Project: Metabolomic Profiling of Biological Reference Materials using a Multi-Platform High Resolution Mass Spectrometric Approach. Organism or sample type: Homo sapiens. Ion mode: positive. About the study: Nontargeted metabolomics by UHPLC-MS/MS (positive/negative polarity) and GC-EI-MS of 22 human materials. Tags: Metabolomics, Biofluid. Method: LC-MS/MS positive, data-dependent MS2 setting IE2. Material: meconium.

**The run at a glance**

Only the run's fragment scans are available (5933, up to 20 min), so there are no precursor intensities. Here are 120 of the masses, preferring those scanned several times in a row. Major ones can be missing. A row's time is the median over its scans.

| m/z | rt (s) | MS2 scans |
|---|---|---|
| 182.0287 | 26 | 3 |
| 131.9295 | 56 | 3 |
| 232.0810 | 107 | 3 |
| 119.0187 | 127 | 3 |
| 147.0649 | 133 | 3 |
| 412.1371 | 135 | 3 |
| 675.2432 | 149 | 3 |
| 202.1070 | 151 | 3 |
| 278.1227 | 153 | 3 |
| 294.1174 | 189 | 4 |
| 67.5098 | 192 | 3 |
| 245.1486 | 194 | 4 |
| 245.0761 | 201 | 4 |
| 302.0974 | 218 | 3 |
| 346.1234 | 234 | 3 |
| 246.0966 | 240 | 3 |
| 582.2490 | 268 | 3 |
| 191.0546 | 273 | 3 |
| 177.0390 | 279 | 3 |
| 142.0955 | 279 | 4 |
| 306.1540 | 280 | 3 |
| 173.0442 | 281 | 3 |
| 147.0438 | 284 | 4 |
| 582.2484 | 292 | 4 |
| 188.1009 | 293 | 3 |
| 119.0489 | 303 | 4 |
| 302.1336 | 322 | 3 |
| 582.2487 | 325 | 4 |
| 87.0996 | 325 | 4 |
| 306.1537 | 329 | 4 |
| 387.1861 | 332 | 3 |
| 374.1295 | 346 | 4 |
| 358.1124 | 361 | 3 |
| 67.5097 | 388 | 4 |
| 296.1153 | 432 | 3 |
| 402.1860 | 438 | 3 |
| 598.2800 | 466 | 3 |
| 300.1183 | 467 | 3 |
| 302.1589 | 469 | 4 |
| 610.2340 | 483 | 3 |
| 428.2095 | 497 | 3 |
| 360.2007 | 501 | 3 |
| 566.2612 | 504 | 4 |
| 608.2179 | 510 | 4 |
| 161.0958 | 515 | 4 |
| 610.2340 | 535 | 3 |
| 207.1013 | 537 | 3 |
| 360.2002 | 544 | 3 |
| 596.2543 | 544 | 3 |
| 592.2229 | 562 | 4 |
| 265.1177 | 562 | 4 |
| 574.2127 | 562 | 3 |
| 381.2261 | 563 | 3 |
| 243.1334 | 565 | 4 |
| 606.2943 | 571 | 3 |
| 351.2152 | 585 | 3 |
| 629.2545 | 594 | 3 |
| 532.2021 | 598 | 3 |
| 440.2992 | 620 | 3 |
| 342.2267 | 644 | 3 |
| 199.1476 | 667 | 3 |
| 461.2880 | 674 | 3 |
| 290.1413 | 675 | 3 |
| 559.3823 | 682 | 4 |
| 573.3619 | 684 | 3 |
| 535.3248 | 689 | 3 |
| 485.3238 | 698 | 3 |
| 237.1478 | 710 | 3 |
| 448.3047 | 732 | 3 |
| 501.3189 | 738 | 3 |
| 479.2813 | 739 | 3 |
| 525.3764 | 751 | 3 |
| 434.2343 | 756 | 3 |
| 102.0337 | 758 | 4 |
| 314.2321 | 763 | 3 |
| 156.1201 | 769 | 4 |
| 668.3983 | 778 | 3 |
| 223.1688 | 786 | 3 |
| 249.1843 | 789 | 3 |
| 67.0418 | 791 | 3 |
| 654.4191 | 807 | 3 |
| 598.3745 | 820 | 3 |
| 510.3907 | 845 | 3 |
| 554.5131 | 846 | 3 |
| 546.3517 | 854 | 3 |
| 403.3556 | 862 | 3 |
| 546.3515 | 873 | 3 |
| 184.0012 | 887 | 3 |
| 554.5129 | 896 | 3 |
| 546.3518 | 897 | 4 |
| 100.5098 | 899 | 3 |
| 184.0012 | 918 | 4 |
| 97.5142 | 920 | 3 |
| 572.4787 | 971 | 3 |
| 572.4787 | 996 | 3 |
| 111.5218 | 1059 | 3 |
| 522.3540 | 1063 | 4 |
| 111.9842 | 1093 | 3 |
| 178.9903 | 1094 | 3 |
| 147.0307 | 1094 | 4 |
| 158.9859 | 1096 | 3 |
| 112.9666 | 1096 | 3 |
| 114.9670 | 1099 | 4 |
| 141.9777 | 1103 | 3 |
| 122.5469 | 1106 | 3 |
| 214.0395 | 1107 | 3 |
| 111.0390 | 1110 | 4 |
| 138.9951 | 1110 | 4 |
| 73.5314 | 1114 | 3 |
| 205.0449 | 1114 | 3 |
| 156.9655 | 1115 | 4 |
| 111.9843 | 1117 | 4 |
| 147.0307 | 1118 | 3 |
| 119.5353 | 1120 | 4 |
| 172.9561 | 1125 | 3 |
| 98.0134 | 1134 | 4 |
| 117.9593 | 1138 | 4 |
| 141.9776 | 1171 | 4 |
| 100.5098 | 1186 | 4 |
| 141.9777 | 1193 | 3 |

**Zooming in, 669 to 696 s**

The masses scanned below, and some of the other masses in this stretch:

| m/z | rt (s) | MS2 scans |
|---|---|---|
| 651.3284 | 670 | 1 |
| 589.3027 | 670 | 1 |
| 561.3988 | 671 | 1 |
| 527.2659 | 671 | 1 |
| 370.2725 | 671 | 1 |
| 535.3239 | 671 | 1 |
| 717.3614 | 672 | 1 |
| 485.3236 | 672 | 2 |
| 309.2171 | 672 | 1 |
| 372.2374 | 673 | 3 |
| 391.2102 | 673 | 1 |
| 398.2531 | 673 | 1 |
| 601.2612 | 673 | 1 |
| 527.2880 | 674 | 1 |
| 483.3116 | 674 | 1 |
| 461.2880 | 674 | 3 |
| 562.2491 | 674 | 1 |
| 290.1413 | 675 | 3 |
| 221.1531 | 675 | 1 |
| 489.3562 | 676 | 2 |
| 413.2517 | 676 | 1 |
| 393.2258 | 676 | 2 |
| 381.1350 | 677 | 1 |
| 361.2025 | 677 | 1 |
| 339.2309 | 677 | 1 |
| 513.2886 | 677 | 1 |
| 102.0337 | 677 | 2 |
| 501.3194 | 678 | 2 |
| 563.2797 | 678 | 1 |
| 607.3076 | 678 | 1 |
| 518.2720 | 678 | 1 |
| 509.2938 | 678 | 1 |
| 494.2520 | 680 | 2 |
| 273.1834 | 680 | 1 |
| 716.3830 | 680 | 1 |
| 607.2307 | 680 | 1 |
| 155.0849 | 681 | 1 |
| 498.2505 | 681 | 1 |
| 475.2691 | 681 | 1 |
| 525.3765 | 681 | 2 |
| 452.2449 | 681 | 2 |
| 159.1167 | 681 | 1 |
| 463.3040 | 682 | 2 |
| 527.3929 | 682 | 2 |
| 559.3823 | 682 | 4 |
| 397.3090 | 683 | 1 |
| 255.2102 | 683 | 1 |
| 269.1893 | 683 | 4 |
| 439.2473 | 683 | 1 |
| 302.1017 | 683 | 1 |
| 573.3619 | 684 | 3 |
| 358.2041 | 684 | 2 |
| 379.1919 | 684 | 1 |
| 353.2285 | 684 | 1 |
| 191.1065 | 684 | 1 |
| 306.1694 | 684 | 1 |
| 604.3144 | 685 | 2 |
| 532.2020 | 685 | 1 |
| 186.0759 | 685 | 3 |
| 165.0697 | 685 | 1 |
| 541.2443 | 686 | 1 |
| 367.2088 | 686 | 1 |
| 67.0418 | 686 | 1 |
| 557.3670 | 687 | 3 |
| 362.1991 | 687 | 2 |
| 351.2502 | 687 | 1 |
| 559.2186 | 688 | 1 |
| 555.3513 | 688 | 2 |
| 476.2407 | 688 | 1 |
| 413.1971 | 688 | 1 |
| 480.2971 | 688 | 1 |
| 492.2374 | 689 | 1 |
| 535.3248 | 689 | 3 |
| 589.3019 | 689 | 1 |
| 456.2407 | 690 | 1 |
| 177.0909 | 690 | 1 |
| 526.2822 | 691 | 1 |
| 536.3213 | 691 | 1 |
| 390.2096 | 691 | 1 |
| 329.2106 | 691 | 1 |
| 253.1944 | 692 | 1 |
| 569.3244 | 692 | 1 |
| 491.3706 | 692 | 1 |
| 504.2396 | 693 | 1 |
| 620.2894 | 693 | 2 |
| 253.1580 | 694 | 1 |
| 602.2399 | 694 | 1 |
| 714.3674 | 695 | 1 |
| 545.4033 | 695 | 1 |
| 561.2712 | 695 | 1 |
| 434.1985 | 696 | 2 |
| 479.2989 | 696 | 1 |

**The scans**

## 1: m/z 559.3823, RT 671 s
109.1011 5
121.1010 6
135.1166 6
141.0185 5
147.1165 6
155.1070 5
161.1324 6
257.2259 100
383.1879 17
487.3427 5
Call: Likely formula C30H54O9 ([M+H]+, ion C30H55O9+). A better scan would help confirm this.
Annotated peaks:
  109.1011 = C8H13+
  121.1010 = C9H13+
  135.1166 = C10H15+
  141.0185 = C6H5O4+
  147.1165 = C11H15+
  155.1070 = C9H15O2+
  161.1324 = C12H17+
  257.2259 = C19H29+
  487.3427 = C30H47O5+

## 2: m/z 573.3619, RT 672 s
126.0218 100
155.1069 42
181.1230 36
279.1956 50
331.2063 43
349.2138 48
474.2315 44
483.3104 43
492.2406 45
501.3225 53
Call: Tentative composition C30H53O10+.
Annotated peaks:
  155.1069 = C9H15O2+
  181.1230 = C11H17O2+
  279.1956 = C17H27O3+
  483.3104 = C30H43O5+

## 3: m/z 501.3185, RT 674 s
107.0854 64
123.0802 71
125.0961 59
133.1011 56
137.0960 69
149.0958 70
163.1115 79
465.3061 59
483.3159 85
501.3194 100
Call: Tentative composition C30H45O6+. A better scan would help confirm this.
Annotated peaks:
  107.0854 = C8H11+
  123.0802 = C8H11O+
  125.0961 = C8H13O+
  133.1011 = C10H13+
  137.0960 = C9H13O+
  149.0958 = C10H13O+
  163.1115 = C11H15O+
  501.3194 = precursor

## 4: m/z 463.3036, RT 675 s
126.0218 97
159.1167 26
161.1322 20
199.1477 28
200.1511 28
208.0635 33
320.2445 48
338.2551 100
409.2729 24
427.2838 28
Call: Mass differences fit 2 H2O to 427.2838, 3 H2O to 409.2729. Low-mass fragments fit 161.1322 C12H17+, 159.1167 C12H15+. No confident formula. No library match.

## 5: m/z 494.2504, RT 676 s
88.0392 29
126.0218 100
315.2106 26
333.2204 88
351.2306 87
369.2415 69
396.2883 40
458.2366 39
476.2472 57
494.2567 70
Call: Low-mass fragments fit 88.0392 C3H6NO2+. No confident formula. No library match.

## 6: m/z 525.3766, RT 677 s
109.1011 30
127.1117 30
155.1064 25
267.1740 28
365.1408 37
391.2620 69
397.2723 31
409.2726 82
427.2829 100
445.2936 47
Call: Low-mass fragments fit 155.1064 C9H15O2+, 127.1117 C8H15O+, 109.1011 C8H13+. No confident formula. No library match.

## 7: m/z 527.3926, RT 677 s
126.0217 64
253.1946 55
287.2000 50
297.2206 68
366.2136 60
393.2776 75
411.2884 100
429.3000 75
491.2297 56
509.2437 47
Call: No confident formula. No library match.

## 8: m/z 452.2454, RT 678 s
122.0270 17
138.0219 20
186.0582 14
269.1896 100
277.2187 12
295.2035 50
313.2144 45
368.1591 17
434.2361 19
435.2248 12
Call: Tentative composition C24H38NO5S+.
Annotated peaks:
  122.0270 = C3H8NO2S+
  138.0219 = C3H8NO3S+
  186.0582 = C8H12NO2S+
  269.1896 = C19H25O+
  277.2187 = C15H33O2S+
  434.2361 = C24H36NO4S+ loss of H2O

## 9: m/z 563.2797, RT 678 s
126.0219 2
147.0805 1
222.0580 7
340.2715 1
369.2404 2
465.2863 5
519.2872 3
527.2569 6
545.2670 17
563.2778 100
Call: Formula candidates: C26H45N4NaO4PS+ 0.14. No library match.

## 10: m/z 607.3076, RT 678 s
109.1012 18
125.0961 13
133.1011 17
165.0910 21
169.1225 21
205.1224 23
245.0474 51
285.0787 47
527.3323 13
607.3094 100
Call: Low-mass fragments fit 169.1225 C10H17O2+, 165.0910 C10H13O2+, 133.1011 C10H13+, 125.0961 C8H13O+, 109.1012 C8H13+. No confident formula. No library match.

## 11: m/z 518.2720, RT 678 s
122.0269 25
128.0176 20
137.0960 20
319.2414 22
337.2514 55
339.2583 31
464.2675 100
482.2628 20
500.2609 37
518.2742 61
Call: Mass differences fit H2O to 500.2609. Low-mass fragments fit 137.0960 C9H13O+. No confident formula. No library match.

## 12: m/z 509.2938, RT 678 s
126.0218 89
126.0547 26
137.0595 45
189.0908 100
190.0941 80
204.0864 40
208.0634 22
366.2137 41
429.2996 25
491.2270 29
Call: Tentative composition C27H42NO8+. The selected precursor is its M+1 isotope peak.

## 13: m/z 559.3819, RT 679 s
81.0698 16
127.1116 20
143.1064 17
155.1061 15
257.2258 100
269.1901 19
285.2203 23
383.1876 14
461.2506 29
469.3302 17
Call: Low-mass fragments fit 143.1064 C8H15O2+, 127.1116 C8H15O+, 81.0698 C6H9+. Formula candidates: C30H55O9+ 0.33. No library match.

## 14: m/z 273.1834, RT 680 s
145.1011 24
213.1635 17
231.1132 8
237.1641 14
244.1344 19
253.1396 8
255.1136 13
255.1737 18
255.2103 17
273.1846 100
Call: Mass differences fit H2O to 255.1737, C2H4O2 to 213.1635. Low-mass fragments fit 145.1011 C11H13+. No confident formula. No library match.

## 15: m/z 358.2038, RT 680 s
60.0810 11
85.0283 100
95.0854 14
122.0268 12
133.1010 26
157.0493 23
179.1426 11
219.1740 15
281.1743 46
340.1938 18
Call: Formula C18H31NO4S ([M+H]+), rings plus double bonds: 4. No structure assigned.
Annotated peaks:
  60.0810 = C3H10N+
  85.0283 = C4H5O2+
  95.0854 = C7H11+
  122.0268 = C3H8NO2S+
  133.1010 = C10H13+
  157.0493 = C7H9O4+
  179.1426 = C12H19O+
  219.1740 = C15H23O+
  281.1743 = C16H25O4+ loss of C2H7NS
  340.1938 = C18H30NO3S+ loss of H2O

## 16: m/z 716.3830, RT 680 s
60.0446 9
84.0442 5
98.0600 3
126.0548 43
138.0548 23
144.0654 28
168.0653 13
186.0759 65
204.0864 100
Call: Tentative composition C35H58NO14+.
Annotated peaks:
  60.0446 = C2H6NO+
  84.0442 = C4H6NO+
  126.0548 = C6H8NO2+
  138.0548 = C7H8NO2+
  144.0654 = C6H10NO3+
  168.0653 = C8H10NO3+
  186.0759 = C8H12NO4+
  204.0864 = C8H14NO5+

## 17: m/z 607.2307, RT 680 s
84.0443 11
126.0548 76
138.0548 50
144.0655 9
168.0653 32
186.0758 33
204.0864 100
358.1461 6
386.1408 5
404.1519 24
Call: Likely formula C29H38N2O10S ([M+H]+, ion C29H39N2O10S+).
Annotated peaks:
  84.0443 = C4H6NO+
  126.0548 = C6H8NO2+
  138.0548 = C7H8NO2+
  144.0655 = C6H10NO3+
  168.0653 = C8H10NO3+
  186.0758 = C8H12NO4+
  204.0864 = C8H14NO5+
  358.1461 = C20H24NO3S+
  386.1408 = C21H24NO4S+
  404.1519 = C21H26NO5S+

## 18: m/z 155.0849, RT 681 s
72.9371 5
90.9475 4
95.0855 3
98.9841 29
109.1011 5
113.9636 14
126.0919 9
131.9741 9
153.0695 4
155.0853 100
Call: Tentative composition C12H11+. The call may need more than this one scan.

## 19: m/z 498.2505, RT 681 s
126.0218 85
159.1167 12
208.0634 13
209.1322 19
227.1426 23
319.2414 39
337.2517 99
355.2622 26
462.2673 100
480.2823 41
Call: Low-mass fragments fit 159.1167 C12H15+. No confident formula. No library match.

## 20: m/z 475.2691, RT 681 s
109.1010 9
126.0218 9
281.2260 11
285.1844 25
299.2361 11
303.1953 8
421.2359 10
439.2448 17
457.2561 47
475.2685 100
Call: Tentative composition C27H39O7+.
Ranked candidates for C27H38O7 [M+H]+:
  Lucidenic acid L, CC(CCC(=O)O)C1CC(=O)C2(C)C3=C(C(=O)C(O)C12C)C1(C)CCC(O)C(C)(C)C1CC3=O, p=0.12
  other, p=0.88
Annotated peaks:
  109.1010 = C8H13+
  281.2260 = C21H29+
  285.1844 = C19H25O2+
  299.2361 = C21H31O+
  303.1953 = C19H27O3+
  421.2359 = C27H33O4+ loss of 3 H2O
  457.2561 = C27H37O6+ loss of H2O
  475.2685 = precursor

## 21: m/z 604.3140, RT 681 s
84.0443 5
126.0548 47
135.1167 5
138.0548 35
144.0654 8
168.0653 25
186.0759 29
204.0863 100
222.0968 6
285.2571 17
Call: Formula candidates: C29H50NO10S+ 0.70. If C29H50NO10S+: assigned ions: 285.2571 C21H33+, 222.0968 C8H16NO6+, 204.0863 C8H14NO5+, 186.0759 C8H12NO4+, 168.0653 C8H10NO3+, 144.0654 C6H10NO3+, 138.0548 C7H8NO2+, 135.1167 C10H15+, 126.0548 C6H8NO2+, 84.0443 C4H6NO+. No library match.

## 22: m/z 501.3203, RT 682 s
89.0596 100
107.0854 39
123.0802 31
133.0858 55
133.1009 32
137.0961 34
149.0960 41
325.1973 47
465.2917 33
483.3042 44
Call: Composition C30H45O6+; not identified further.
Annotated peaks:
  107.0854 = C8H11+
  123.0802 = C8H11O+
  133.1009 = C10H13+
  137.0961 = C9H13O+
  149.0960 = C10H13O+

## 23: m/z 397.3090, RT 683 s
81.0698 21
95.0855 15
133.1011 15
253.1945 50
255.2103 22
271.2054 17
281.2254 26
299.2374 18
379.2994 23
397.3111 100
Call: Composition C27H41O2+; not identified further.
Annotated peaks:
  81.0698 = C6H9+
  95.0855 = C7H11+
  133.1011 = C10H13+
  253.1945 = C19H25+
  255.2103 = C19H27+
  271.2054 = C19H27O+
  281.2254 = C21H29+
  299.2374 = C21H31O+ loss of C6H10O
  379.2994 = C27H39O+ loss of H2O
  397.3111 = precursor

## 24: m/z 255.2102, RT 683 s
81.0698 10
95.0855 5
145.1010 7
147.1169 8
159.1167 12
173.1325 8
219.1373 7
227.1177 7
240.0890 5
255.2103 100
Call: Composition C19H27+; not identified further.
Annotated peaks:
  81.0698 = C6H9+
  95.0855 = C7H11+
  145.1010 = C11H13+
  147.1169 = C11H15+
  159.1167 = C12H15+ loss of C7H12
  173.1325 = C13H17+ loss of C6H10
  255.2103 = precursor

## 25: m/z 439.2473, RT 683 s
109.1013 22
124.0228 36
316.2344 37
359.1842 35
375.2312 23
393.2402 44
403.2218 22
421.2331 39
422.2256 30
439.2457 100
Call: Composition C27H35O5+; not identified further.
Annotated peaks:
  109.1013 = C8H13+
  359.1842 = C21H27O5+ loss of C6H8
  375.2312 = C26H31O2+ loss of CH2O2 + H2O
  439.2457 = precursor

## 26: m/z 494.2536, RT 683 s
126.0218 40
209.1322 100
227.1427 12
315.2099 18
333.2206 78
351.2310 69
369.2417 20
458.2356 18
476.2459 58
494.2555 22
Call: Composition C26H40NO6S+; not identified further.
Ranked candidates:
  CC(CCC(=O)NCCS(=O)(=O)O)C1CCC2C3C(O)CC4=CC(=O)CCC4(C)C3CC(O)C12C as [M+H-H2O]+ (in silico), p=0.12
  CC(CCC(=O)NCCS(=O)(=O)O)C1CCC2C3C=CC4=CC(=O)CCC4(C)C3CC(O)C12C as [M+H]+ (in silico), p=0.09
  other, p=0.79
Annotated peaks:
  126.0218 = C2H8NO3S+
  209.1322 = C16H17+
  227.1427 = C16H19O+
  315.2099 = C24H27+
  333.2206 = C24H29O+
  351.2310 = C24H31O2+
  369.2417 = C24H33O3+
  458.2356 = C26H36NO4S+ loss of 2 H2O
  476.2459 = C26H38NO5S+ loss of H2O
  494.2555 = precursor

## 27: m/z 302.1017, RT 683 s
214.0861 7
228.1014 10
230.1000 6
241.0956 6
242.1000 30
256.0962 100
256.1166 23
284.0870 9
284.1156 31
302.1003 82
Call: Likely formula C16H15NO5 ([M+H]+, ion C16H16NO5+).
Annotated peaks:
  214.0861 = C13H12NO2+ loss of C3H4O3
  228.1014 = C14H14NO2+ loss of C2H2O3
  256.0962 = C15H14NO3+ loss of CH2O2
  302.1003 = precursor

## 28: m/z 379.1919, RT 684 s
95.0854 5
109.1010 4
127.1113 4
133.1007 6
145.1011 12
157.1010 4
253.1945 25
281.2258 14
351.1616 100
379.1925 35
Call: Tentative composition C21H31O4S+. A better scan would help confirm this.
Annotated peaks:
  95.0854 = C7H11+
  109.1010 = C8H13+
  127.1113 = C8H15O+
  133.1007 = C10H13+
  145.1011 = C11H13+
  157.1010 = C12H13+
  253.1945 = C19H25+
  281.2258 = C21H29+ loss of H2O4S
  351.1616 = C19H27O4S+ loss of C2H4
  379.1925 = precursor

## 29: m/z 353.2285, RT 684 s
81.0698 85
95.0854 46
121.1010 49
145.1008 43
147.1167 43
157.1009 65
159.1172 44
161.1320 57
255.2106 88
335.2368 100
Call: Low-mass fragments fit 161.1320 C12H17+, 159.1172 C12H15+, 157.1009 C12H13+, 147.1167 C11H15+, 145.1008 C11H13+, 121.1010 C9H13+, 95.0854 C7H11+, 81.0698 C6H9+. No confident formula. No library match.

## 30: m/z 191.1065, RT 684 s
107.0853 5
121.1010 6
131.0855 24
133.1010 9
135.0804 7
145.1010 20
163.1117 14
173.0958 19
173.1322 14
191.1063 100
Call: Composition C12H15O2+; not identified further.
Annotated peaks:
  107.0853 = C8H11+ loss of C4H4O2
  121.1010 = C9H13+ loss of C3H2O2
  131.0855 = C10H11+ loss of C2H4O2
  133.1010 = C10H13+ loss of C2H2O2
  135.0804 = C9H11O+ loss of C3H4O
  145.1010 = C11H13+ loss of CH2O2
  163.1117 = C11H15O+ loss of CO
  173.0958 = C12H13O+ loss of H2O
  191.1063 = precursor

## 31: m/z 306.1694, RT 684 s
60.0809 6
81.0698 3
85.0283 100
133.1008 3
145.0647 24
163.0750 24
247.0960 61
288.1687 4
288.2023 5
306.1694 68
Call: Composition C17H24NO4+; not identified further.
Annotated peaks:
  60.0809 = C3H10N+
  85.0283 = C4H5O2+
  145.0647 = C10H9O+
  163.0750 = C10H11O2+
  247.0960 = C14H15O4+ loss of C3H9N
  306.1694 = precursor

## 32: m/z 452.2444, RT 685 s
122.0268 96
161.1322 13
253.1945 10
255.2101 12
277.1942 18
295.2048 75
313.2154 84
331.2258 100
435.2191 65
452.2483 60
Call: Likely formula C24H37NO5S ([M+H]+, ion C24H38NO5S+).
Ranked candidates for C24H37NO5S [M+H]+:
  CC12CCC(O)CC1=CCC1C2CCC2(C)C1CC(SCC(N)C(=O)O)C2C(=O)CO (in silico), p=0.10
  other, p=0.90
Annotated peaks:
  122.0268 = C3H8NO2S+
  161.1322 = C12H17+
  253.1945 = C19H25+
  255.2101 = C19H27+
  277.1942 = C21H25+
  295.2048 = C21H27O+
  313.2154 = C21H29O2+
  331.2258 = C21H31O3+
  435.2191 = C24H35O5S+ loss of NH3
  452.2483 = precursor

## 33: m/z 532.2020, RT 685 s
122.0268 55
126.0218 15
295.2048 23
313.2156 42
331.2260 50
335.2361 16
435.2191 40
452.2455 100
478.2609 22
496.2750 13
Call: Mass differences fit SO3 to 452.2455. No confident formula. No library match.

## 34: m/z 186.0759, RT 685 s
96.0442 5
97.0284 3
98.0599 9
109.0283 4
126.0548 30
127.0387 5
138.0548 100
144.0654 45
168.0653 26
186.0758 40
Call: Composition C8H12NO4+; not identified further.
Annotated peaks:
  96.0442 = C5H6NO+ loss of C3H6O3
  98.0599 = C5H8NO+ loss of C3H4O3
  126.0548 = C6H8NO2+ loss of C2H4O2
  127.0387 = C6H7O3+ loss of C2H5NO
  138.0548 = C7H8NO2+ loss of CH4O2
  144.0654 = C6H10NO3+ loss of C2H2O
  168.0653 = C8H10NO3+ loss of H2O
  186.0758 = precursor

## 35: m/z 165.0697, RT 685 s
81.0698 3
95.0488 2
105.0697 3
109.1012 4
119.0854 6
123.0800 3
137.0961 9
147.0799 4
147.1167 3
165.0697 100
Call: No confident formula. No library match.

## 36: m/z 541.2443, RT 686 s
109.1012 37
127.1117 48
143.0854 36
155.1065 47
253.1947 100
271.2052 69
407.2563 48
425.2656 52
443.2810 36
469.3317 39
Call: Low-mass fragments fit 155.1065 C9H15O2+, 143.0854 C11H11+, 127.1117 C8H15O+, 109.1012 C8H13+. No confident formula. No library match.

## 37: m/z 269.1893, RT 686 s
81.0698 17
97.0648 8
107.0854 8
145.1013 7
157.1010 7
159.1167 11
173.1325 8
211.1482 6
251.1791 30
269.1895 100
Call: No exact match. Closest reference: Dehydroepiandrosterone, CC12CCC3C(CC=C4CC(O)CCC43C)C1CCC2=O ([M+H-H2O]+ 271.2056), shifted by -2.0157 (-H2). Ion formula C19H25O+. The link is tentative.
Annotated peaks:
  81.0698 = C6H9+
  97.0648 = C6H9O+
  107.0854 = C8H11+
  145.1013 = C11H13+
  157.1010 = C12H13+
  159.1167 = C12H15+
  173.1325 = C13H17+ loss of C6H8O
  211.1482 = C16H19+ loss of C3H6O
  251.1791 = C19H23+ loss of H2O
  269.1895 = precursor

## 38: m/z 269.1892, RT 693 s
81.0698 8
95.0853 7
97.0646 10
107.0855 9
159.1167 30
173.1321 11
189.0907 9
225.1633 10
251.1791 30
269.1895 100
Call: Composition C19H25O+; not identified further.
Annotated peaks:
  81.0698 = C6H9+
  95.0853 = C7H11+
  97.0646 = C6H9O+
  107.0855 = C8H11+
  159.1167 = C12H15+
  173.1321 = C13H17+ loss of C6H8O
  225.1633 = C17H21+ loss of C2H4O
  251.1791 = C19H23+ loss of H2O
  269.1895 = precursor

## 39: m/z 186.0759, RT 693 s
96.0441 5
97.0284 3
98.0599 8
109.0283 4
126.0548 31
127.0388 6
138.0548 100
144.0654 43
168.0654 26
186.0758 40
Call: Composition C8H12NO4+; not identified further.
Annotated peaks:
  96.0441 = C5H6NO+ loss of C3H6O3
  98.0599 = C5H8NO+ loss of C3H4O3
  126.0548 = C6H8NO2+ loss of C2H4O2
  127.0388 = C6H7O3+ loss of C2H5NO
  138.0548 = C7H8NO2+ loss of CH4O2
  144.0654 = C6H10NO3+ loss of C2H2O
  168.0654 = C8H10NO3+ loss of H2O
  186.0758 = precursor

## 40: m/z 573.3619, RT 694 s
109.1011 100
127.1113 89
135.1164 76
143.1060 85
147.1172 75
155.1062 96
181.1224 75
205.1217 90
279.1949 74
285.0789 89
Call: Composition C30H53O10+; not identified further. Another ion of the same compound would help confirm this.
Annotated peaks:
  109.1011 = C8H13+
  127.1113 = C8H15O+
  135.1164 = C10H15+
  143.1060 = C8H15O2+
  147.1172 = C11H15+
  155.1062 = C9H15O2+
  181.1224 = C11H17O2+
  205.1217 = C13H17O2+
  279.1949 = C17H27O3+

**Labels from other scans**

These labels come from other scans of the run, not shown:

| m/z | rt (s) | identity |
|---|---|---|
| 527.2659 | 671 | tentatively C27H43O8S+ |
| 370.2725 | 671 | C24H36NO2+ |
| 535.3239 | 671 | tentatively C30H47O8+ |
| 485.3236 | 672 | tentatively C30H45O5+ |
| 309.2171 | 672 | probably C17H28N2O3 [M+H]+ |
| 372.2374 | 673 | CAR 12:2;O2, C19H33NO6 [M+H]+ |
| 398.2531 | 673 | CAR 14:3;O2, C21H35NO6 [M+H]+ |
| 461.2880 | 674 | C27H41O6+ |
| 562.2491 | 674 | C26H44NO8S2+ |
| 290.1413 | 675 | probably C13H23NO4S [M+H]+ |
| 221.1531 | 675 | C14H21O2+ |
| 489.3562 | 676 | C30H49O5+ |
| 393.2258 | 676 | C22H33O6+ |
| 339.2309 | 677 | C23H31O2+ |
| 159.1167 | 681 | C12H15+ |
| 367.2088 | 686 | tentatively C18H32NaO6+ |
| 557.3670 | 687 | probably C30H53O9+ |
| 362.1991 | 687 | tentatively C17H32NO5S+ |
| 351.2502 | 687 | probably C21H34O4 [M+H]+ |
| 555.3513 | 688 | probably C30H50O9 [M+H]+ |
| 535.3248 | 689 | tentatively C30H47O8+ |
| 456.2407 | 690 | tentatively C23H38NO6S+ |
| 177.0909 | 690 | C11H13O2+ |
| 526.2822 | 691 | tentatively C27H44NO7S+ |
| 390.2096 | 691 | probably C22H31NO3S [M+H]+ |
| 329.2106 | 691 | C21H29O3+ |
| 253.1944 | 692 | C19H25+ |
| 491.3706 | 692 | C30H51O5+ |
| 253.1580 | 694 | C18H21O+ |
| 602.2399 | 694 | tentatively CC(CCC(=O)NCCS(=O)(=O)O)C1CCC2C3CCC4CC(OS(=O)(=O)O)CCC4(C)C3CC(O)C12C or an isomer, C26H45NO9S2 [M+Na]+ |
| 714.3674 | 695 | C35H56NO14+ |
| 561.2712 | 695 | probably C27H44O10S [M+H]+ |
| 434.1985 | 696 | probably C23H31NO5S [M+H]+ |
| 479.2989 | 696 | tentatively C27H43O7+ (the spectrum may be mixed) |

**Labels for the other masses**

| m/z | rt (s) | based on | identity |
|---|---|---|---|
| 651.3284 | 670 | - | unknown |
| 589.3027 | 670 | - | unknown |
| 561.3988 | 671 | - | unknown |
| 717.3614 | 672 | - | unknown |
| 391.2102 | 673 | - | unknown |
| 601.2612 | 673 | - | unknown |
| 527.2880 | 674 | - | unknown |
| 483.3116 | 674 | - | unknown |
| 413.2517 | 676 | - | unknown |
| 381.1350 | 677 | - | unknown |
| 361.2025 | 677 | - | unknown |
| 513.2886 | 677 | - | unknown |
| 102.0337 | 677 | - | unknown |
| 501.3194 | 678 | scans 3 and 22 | tentatively C30H45O6+ |
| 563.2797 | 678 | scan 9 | unknown |
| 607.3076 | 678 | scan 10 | unknown |
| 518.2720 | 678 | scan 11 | unknown |
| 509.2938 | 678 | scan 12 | perhaps an isotope peak of C27H42NO8+ |
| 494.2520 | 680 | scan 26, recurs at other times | C26H40NO6S+ (perhaps background, or a peak's tail) |
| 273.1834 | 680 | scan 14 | unknown |
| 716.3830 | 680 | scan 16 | tentatively C35H58NO14+ |
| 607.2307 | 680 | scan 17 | probably C29H38N2O10S [M+H]+ |
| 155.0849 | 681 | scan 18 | tentatively C12H11+ |
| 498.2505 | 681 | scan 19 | unknown |
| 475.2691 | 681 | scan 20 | tentatively C27H39O7+ |
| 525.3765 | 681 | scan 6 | unknown |
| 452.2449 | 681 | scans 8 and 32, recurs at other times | probably C24H37NO5S [M+H]+ (perhaps background, or a peak's tail) |
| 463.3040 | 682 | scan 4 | unknown |
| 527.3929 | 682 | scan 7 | unknown |
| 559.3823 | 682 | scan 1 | probably C30H54O9 [M+H]+ |
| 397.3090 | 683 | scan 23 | C27H41O2+ |
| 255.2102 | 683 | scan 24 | C19H27+ |
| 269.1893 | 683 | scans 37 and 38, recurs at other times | C19H25O+ (perhaps background, or a peak's tail) |
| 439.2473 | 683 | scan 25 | C27H35O5+ |
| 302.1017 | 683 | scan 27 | probably C16H15NO5 [M+H]+ |
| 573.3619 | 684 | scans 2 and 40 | tentatively C30H53O10+ |
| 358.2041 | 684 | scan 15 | probably C18H31NO4S [M+H]+ |
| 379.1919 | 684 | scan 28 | tentatively C21H31O4S+ |
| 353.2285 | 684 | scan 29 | unknown |
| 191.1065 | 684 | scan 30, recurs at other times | C12H15O2+ (perhaps background, or a peak's tail) |
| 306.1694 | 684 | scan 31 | C17H24NO4+ |
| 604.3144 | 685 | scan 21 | unknown |
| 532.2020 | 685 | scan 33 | unknown |
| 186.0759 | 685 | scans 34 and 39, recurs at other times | C8H12NO4+ (perhaps background, or a peak's tail) |
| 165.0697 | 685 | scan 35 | unknown |
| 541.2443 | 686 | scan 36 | unknown |
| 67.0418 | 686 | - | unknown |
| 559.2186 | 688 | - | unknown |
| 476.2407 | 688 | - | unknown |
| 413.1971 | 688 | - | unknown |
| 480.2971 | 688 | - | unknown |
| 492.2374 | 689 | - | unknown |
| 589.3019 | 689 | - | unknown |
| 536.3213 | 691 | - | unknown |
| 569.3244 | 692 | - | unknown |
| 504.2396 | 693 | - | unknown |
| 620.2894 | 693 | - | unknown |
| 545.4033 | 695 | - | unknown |